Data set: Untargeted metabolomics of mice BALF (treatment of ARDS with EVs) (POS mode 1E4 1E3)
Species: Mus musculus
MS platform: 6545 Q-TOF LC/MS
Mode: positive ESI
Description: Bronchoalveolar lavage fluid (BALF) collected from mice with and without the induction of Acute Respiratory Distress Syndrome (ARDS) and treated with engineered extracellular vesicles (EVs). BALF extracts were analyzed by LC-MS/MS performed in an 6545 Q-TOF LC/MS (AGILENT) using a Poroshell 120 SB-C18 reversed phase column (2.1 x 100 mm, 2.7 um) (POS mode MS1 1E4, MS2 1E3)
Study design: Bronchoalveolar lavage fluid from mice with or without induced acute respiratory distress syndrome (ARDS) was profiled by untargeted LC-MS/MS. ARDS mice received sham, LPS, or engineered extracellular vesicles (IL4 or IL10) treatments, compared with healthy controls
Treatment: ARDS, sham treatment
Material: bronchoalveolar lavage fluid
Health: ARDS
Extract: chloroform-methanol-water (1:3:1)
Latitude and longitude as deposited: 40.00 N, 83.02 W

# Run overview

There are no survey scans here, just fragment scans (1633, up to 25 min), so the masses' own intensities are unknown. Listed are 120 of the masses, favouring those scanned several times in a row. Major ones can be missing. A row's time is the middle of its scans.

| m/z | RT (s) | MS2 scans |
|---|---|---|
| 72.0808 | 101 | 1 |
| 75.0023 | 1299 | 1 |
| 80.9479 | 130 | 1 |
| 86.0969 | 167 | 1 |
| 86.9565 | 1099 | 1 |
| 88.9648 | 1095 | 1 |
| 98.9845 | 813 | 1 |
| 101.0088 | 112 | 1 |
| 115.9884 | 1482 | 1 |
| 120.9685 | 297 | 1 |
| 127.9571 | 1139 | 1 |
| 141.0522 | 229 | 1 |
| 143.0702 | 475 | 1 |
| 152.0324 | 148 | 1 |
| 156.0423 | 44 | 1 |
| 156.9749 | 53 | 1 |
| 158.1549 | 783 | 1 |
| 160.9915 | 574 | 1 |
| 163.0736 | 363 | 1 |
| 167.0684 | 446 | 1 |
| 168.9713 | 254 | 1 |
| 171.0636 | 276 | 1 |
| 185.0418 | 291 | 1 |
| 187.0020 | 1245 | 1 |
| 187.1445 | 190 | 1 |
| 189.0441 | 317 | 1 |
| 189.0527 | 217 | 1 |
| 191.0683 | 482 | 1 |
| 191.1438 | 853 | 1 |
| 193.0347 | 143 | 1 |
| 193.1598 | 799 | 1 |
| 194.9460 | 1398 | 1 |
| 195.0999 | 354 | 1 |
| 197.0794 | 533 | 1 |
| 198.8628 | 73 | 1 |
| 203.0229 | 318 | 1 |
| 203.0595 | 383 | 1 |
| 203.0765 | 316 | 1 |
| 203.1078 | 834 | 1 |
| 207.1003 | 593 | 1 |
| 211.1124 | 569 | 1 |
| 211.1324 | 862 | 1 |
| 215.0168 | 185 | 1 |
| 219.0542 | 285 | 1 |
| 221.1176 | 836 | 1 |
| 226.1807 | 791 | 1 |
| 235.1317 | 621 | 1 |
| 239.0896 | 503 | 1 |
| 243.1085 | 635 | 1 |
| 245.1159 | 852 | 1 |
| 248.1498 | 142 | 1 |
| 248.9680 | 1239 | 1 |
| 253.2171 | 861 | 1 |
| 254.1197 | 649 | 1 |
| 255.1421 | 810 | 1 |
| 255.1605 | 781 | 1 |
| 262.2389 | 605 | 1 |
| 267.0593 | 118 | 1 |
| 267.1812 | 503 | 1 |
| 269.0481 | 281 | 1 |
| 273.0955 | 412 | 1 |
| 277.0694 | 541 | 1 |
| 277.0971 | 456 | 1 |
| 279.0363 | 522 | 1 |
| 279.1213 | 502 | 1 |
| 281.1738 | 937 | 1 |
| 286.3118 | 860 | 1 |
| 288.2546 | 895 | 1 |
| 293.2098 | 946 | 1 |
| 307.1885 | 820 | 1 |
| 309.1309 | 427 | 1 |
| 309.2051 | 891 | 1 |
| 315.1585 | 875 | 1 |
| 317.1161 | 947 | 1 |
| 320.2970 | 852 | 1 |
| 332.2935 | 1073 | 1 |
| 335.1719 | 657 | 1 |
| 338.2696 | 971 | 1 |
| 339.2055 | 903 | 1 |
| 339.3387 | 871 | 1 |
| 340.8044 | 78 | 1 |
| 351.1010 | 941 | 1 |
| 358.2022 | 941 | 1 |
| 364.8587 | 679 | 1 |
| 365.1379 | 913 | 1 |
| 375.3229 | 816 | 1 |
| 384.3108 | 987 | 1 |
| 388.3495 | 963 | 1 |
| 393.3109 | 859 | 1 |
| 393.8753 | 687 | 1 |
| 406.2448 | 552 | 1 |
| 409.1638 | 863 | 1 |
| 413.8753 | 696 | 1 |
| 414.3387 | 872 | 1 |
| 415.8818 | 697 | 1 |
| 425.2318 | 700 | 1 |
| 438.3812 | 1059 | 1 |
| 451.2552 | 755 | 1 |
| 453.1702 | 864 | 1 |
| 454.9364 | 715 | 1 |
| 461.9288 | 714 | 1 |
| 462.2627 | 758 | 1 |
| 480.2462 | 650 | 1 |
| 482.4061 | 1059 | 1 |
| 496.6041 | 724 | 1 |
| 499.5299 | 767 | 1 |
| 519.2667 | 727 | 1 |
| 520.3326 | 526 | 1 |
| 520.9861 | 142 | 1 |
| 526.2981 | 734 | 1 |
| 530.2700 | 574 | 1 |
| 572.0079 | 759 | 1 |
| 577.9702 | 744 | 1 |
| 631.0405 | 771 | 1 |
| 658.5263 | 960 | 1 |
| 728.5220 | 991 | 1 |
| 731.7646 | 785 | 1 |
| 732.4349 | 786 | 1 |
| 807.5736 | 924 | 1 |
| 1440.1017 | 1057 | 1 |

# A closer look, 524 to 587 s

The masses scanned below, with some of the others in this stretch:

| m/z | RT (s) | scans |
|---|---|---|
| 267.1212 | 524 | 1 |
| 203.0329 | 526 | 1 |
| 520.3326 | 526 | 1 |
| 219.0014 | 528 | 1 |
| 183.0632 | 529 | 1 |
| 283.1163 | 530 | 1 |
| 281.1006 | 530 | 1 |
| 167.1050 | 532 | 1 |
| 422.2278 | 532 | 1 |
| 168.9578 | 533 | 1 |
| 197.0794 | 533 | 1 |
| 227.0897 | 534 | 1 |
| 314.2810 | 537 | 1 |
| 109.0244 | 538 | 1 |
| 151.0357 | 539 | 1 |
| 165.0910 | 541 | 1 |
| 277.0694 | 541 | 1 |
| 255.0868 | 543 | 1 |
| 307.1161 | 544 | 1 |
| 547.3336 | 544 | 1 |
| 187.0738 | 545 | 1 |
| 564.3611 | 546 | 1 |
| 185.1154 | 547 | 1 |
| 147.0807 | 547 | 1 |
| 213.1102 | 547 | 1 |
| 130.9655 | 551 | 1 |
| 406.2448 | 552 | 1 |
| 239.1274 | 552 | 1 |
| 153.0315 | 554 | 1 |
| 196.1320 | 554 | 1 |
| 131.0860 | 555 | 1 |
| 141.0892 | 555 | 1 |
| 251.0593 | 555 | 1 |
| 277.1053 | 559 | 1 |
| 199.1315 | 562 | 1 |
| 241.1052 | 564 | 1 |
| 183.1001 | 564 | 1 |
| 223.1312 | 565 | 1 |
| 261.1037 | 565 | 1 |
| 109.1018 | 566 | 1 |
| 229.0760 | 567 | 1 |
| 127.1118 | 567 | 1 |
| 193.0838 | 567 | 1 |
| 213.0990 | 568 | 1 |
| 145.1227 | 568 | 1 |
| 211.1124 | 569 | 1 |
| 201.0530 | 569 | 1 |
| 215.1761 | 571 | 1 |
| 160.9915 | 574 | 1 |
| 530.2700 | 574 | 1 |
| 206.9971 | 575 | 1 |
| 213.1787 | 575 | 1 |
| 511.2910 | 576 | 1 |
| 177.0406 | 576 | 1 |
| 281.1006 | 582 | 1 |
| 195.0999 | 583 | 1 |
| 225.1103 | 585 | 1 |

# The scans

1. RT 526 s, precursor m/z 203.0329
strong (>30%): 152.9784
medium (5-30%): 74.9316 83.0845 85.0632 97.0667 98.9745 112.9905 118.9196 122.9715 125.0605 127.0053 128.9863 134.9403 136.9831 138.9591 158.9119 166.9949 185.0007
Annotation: Likely inorganic or metal-containing ion. This scan alone may not settle the call.

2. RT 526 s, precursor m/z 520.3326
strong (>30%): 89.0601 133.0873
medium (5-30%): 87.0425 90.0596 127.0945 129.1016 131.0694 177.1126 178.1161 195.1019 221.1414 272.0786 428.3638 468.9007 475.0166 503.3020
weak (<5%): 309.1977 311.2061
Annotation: [M+NH4]+ of C22H46O12; best candidate, uncertain: undecaethylene glycol, OCCOCCOCCOCCOCCOCCOCCOCCOCCOCCOCCO. Another ion of the same compound would help confirm this.
Peak assignments:
  m/z 89.0601 C4H9O2+
  m/z 131.0694 C6H11O3+
  m/z 177.1126 C8H17O4+
  m/z 195.1019 C11H15O3+
  m/z 311.2061 C14H31O7+

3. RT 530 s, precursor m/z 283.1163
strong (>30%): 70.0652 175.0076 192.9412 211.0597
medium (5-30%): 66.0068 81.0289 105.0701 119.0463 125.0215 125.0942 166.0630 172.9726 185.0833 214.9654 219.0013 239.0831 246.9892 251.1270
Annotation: No confident formula. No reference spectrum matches.

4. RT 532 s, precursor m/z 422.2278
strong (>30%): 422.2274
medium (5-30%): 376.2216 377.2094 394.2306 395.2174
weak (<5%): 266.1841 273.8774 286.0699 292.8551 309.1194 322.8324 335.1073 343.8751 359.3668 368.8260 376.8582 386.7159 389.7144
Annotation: Precursor loses HCN to 395.2174, CO to 394.2306, CH2O2 to 376.2216. Candidate ion formulas, none certain: C21H32N3O6+, score 0.12. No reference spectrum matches.

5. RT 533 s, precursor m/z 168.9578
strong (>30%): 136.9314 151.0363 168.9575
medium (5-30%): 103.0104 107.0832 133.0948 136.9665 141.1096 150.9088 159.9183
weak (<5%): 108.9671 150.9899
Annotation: Likely inorganic or metal-containing ion. This scan alone may not settle the call.

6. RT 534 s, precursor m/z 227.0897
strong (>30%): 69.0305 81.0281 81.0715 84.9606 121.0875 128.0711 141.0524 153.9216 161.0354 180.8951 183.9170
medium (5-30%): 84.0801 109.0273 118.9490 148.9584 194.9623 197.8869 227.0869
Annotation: No confident formula. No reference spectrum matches.

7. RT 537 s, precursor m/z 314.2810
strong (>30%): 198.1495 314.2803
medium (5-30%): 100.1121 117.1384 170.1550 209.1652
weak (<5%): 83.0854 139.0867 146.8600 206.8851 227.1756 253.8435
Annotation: Likely formula C17H35N3O2 ([M+H]+, ion C17H36N3O2+).
Ranked candidates for C17H35N3O2 [M+H]+:
  0.20 CCCCCNC(=O)CCCCC(=O)NCCCCCCN (in silico)
  0.80 none of these
Peak assignments:
  m/z 83.0854 C6H11+
  m/z 100.1121 C6H14N+
  m/z 117.1384 C6H17N2+
  m/z 139.0867 C7H11N2O+
  m/z 170.1550 C10H20NO+
  m/z 198.1495 C11H20NO2+
  m/z 227.1756 C12H23N2O2+
  m/z 314.2803 C17H36N3O2+ precursor

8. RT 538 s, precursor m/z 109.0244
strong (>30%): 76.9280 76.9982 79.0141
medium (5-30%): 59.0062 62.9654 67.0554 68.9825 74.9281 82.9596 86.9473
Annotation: Precursor loses CH2O to 79.0141, CH4O to 76.9982. No confident formula. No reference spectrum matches.

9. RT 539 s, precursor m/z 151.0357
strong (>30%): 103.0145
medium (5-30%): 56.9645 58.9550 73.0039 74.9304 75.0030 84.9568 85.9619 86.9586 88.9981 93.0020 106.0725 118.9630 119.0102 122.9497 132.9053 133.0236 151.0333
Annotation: Precursor loses H2O to 133.0236, CH4O to 119.0102. Candidate ion formulas, none certain: C3H7N2O5+, score 0.38. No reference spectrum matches.

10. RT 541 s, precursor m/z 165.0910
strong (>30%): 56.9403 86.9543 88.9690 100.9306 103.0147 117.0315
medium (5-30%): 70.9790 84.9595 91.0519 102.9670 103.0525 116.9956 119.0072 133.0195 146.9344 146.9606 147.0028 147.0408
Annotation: Best ion formula, uncertain: C10H13O2+. This scan alone may not settle the call. Some main peaks are unassigned, so the spectrum may be mixed.

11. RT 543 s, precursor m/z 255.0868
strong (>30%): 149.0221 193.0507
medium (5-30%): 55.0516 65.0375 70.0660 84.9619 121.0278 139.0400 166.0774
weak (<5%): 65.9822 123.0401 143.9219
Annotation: Likely formula C12H14O6 ([M+H]+, ion C12H15O6+).
Ranked candidates for C12H14O6 [M+H]+:
  0.37 Bis(2-Hydroxyethyl) terephthalate, O=C(OCCO)c1ccc(C(=O)OCCO)cc1
  0.09 bis(2-hydroxyethyl) benzene-1,2-dicarboxylate, O=C(OCCO)c1ccccc1C(=O)OCCO
  0.05 2-[2-(2-hydroxyethoxy)ethoxycarbonyl]benzoic acid, O=C(O)c1ccccc1C(=O)OCCOCCO
  0.04 4-[2-(2-hydroxyethoxy)ethoxycarbonyl]benzoic acid, O=C(O)c1ccc(C(=O)OCCOCCO)cc1
  0.45 none of these
Peak assignments:
  m/z 65.0375 C5H5+
  m/z 121.0278 C7H5O2+
  m/z 139.0400 C7H7O3+
  m/z 193.0507 C10H9O4+

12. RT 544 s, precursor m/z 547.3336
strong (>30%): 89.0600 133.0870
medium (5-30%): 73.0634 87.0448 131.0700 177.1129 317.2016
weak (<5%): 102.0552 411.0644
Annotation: [M+H]+ of C24H50O13; probably dodecaethylene glycol, OCCOCCOCCOCCOCCOCCOCCOCCOCCOCCOCCOCCO or a near isomer.
Ranked candidates for C24H50O13 [M+H]+:
  0.45 dodecaethylene glycol, OCCOCCOCCOCCOCCOCCOCCOCCOCCOCCOCCOCCO
  0.55 none of these
Peak assignments:
  m/z 87.0448 C4H7O2+
  m/z 89.0600 C4H9O2+
  m/z 131.0700 C6H11O3+
  m/z 133.0870 C6H13O3+
  m/z 177.1129 C8H17O4+

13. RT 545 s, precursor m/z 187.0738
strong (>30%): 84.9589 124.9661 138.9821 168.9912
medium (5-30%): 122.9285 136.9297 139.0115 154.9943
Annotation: Best ion formula, uncertain: C10H12NaO2+. Another ion of the same compound would help confirm this. Some main peaks are unassigned, so the spectrum may be mixed.

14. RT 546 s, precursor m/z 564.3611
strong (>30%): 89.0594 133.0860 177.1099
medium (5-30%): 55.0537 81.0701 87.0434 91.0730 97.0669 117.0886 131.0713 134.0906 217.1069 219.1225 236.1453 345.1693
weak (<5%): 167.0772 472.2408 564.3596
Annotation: Appears at about the same time as scan 12, and together they fit one molecule, C24H50O13, as [M+H]+ there and [M+NH4]+ here. Best structure, with high confidence: dodecaethylene glycol, OCCOCCOCCOCCOCCOCCOCCOCCOCCOCCOCCOCCO (C24H50O13, [M+NH4]+). Likely class: Organooxygen compounds.
Ranked candidates for C24H50O13 [M+NH4]+:
  0.93 dodecaethylene glycol, OCCOCCOCCOCCOCCOCCOCCOCCOCCOCCOCCOCCO
  0.07 none of these
Peak assignments:
  m/z 55.0537 C4H7+
  m/z 81.0701 C6H9+
  m/z 87.0434 C4H7O2+
  m/z 89.0594 C4H9O2+ (piece *CCOCCO)
  m/z 131.0713 C6H11O3+
  m/z 133.0860 C6H13O3+ (piece *CCOCCOCCO)
  m/z 217.1069 C10H17O5+
  m/z 219.1225 C10H19O5+
  m/z 564.3596 C24H54NO13+ precursor

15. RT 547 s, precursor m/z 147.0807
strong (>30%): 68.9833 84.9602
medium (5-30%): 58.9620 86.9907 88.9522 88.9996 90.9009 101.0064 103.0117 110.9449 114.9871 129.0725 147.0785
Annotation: Best ion formula, uncertain: C10H11O+. Some main peaks are unassigned, so the spectrum may be mixed.

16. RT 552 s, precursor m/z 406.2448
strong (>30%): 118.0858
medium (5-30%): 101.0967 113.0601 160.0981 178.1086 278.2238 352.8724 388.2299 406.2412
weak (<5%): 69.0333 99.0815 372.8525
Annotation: No confident formula. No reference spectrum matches.

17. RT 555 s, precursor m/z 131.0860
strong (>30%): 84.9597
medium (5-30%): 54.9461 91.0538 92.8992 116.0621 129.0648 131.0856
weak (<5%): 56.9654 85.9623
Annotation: Best ion formula, uncertain: C10H11+. This spectrum alone may not be enough to confirm it. Some main peaks are unassigned, so the spectrum may be mixed.

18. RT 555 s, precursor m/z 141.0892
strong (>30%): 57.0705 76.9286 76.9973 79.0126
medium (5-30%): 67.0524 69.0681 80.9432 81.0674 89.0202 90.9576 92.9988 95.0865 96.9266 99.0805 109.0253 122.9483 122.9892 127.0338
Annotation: Precursor loses C2H4O2 to 81.0674. No confident formula. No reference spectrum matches.

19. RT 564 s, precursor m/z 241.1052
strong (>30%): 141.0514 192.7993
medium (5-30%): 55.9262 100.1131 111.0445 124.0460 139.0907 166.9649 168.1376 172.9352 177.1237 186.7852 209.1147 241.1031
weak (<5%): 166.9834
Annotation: No confident formula. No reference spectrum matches.

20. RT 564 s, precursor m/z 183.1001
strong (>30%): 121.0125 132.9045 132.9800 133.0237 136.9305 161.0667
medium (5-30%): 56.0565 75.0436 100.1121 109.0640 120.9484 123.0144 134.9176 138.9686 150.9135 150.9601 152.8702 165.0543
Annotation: No confident formula. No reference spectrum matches.

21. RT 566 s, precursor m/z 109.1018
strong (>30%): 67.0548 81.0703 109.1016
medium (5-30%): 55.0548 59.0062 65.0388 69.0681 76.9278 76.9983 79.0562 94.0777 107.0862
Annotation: Ion formula C8H13+; adduct and structure open.
Peak assignments:
  m/z 55.0548 C4H7+
  m/z 65.0388 C5H5+
  m/z 67.0548 C5H7+
  m/z 81.0703 C6H9+
  m/z 109.1016 C8H13+ precursor

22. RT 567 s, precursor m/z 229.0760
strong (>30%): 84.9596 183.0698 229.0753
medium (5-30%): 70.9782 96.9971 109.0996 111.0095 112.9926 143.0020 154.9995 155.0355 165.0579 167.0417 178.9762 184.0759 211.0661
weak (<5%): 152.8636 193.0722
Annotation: Likely calcium adduct ion: CaC9H17O4+.

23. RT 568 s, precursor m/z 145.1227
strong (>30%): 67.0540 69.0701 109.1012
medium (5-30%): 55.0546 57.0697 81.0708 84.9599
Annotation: Likely formula C8H16O2 ([M+H]+, ion C8H17O2+).
Peak assignments:
  m/z 55.0546 C4H7+
  m/z 57.0697 C4H9+
  m/z 67.0540 C5H7+
  m/z 69.0701 C5H9+
  m/z 81.0708 C6H9+
  m/z 109.1012 C8H13+

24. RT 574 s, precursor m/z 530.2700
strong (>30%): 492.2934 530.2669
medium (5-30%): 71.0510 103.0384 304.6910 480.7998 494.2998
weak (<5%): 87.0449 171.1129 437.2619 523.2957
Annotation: No confident formula. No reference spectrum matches.

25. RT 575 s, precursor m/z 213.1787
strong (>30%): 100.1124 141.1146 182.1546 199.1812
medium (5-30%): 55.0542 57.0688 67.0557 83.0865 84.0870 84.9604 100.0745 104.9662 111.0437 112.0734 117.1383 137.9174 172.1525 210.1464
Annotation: No confident formula. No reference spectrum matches.

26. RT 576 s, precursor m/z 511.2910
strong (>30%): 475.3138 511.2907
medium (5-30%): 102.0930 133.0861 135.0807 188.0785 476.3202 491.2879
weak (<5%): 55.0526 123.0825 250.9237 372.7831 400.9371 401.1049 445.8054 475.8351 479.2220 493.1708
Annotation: Precursor loses HCl to 475.3138. No confident formula. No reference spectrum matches.

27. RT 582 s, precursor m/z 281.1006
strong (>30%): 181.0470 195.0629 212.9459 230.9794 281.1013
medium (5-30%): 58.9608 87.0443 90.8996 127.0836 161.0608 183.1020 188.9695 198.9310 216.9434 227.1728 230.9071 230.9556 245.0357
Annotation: No confident formula. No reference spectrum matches.

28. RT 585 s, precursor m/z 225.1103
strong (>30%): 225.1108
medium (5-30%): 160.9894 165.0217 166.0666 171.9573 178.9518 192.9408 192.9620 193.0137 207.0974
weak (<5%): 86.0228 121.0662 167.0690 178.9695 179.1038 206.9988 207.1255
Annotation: Precursor loses CH2O2 to 179.1038. No confident formula. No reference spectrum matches.

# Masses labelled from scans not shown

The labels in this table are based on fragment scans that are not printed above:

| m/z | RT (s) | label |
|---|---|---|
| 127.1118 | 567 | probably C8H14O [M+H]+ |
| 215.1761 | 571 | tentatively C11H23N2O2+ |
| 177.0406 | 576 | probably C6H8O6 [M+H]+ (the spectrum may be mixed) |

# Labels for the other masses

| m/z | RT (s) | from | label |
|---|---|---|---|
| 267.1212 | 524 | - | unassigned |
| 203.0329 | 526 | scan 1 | probably an inorganic or metal-containing ion |
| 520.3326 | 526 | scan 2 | tentatively undecaethylene glycol, C22H46O12 [M+NH4]+, usually a lab contaminant |
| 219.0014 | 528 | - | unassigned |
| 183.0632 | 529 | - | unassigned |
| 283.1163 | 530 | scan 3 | unassigned |
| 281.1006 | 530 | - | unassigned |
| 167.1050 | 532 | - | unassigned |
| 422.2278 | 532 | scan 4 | unassigned |
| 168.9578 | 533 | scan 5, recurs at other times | probably an inorganic or metal-containing ion (perhaps background, or a peak's tail) |
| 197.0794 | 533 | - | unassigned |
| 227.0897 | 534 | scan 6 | unassigned |
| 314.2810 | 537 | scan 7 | probably C17H35N3O2 [M+H]+ |
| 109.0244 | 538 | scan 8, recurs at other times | unassigned (perhaps background, or a peak's tail) |
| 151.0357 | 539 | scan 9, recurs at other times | unassigned (perhaps background, or a peak's tail) |
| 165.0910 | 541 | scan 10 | tentatively C10H13O2+ (the spectrum may be mixed) |
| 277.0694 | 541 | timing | probably [M+Na]+ of the molecule that gives 255.0868 (C12H14O6) |
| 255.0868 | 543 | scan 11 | probably C12H14O6 [M+H]+ |
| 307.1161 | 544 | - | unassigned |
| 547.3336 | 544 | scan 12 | likely dodecaethylene glycol or an isomer, C24H50O13 [M+H]+, usually a lab contaminant |
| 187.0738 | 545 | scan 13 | tentatively C10H12NaO2+ (the spectrum may be mixed) |
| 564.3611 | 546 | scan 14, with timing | probably [M+NH4]+ of the molecule that gives 547.3336 (likely dodecaethylene glycol or an isomer), usually a lab contaminant |
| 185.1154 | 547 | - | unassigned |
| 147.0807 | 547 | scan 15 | tentatively C10H11O+ (the spectrum may be mixed) |
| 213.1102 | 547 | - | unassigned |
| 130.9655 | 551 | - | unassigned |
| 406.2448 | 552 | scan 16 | unassigned |
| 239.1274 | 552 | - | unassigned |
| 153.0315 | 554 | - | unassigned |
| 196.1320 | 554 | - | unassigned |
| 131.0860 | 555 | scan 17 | tentatively C10H11+ (the spectrum may be mixed) |
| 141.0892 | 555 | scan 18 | unassigned |
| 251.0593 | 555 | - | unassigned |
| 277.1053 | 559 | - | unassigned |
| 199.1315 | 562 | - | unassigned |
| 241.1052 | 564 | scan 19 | unassigned |
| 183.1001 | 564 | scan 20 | unassigned |
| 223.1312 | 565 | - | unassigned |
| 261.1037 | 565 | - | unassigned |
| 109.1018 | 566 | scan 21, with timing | probably [M+H-2H2O]+ of the molecule that gives 145.1227 (C8H16O2) |
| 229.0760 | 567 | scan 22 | probably a calcium adduct ion |
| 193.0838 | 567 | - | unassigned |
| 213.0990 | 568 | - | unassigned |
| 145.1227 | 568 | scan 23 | probably C8H16O2 [M+H]+ |
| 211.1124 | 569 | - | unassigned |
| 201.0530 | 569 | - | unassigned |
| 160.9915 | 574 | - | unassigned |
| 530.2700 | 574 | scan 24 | unassigned |
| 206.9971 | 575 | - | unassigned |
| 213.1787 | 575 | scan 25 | unassigned |
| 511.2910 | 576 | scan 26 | unassigned |
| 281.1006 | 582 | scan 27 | unassigned |
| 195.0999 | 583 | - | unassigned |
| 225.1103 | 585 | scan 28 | unassigned |

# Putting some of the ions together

- At 543 s, 2 masses probably come from one molecule, C12H14O6: 255.0868 [M+H]+ and 277.0694 [M+Na]+.
- At 544 s, 2 masses probably come from one molecule, likely dodecaethylene glycol or an isomer (C24H50O13), usually a lab contaminant: 547.3336 [M+H]+ and 564.3611 [M+NH4]+.
- At 568 s, 2 masses probably come from one molecule, C8H16O2: 145.1227 [M+H]+ and 109.1018 [M+H-2H2O]+.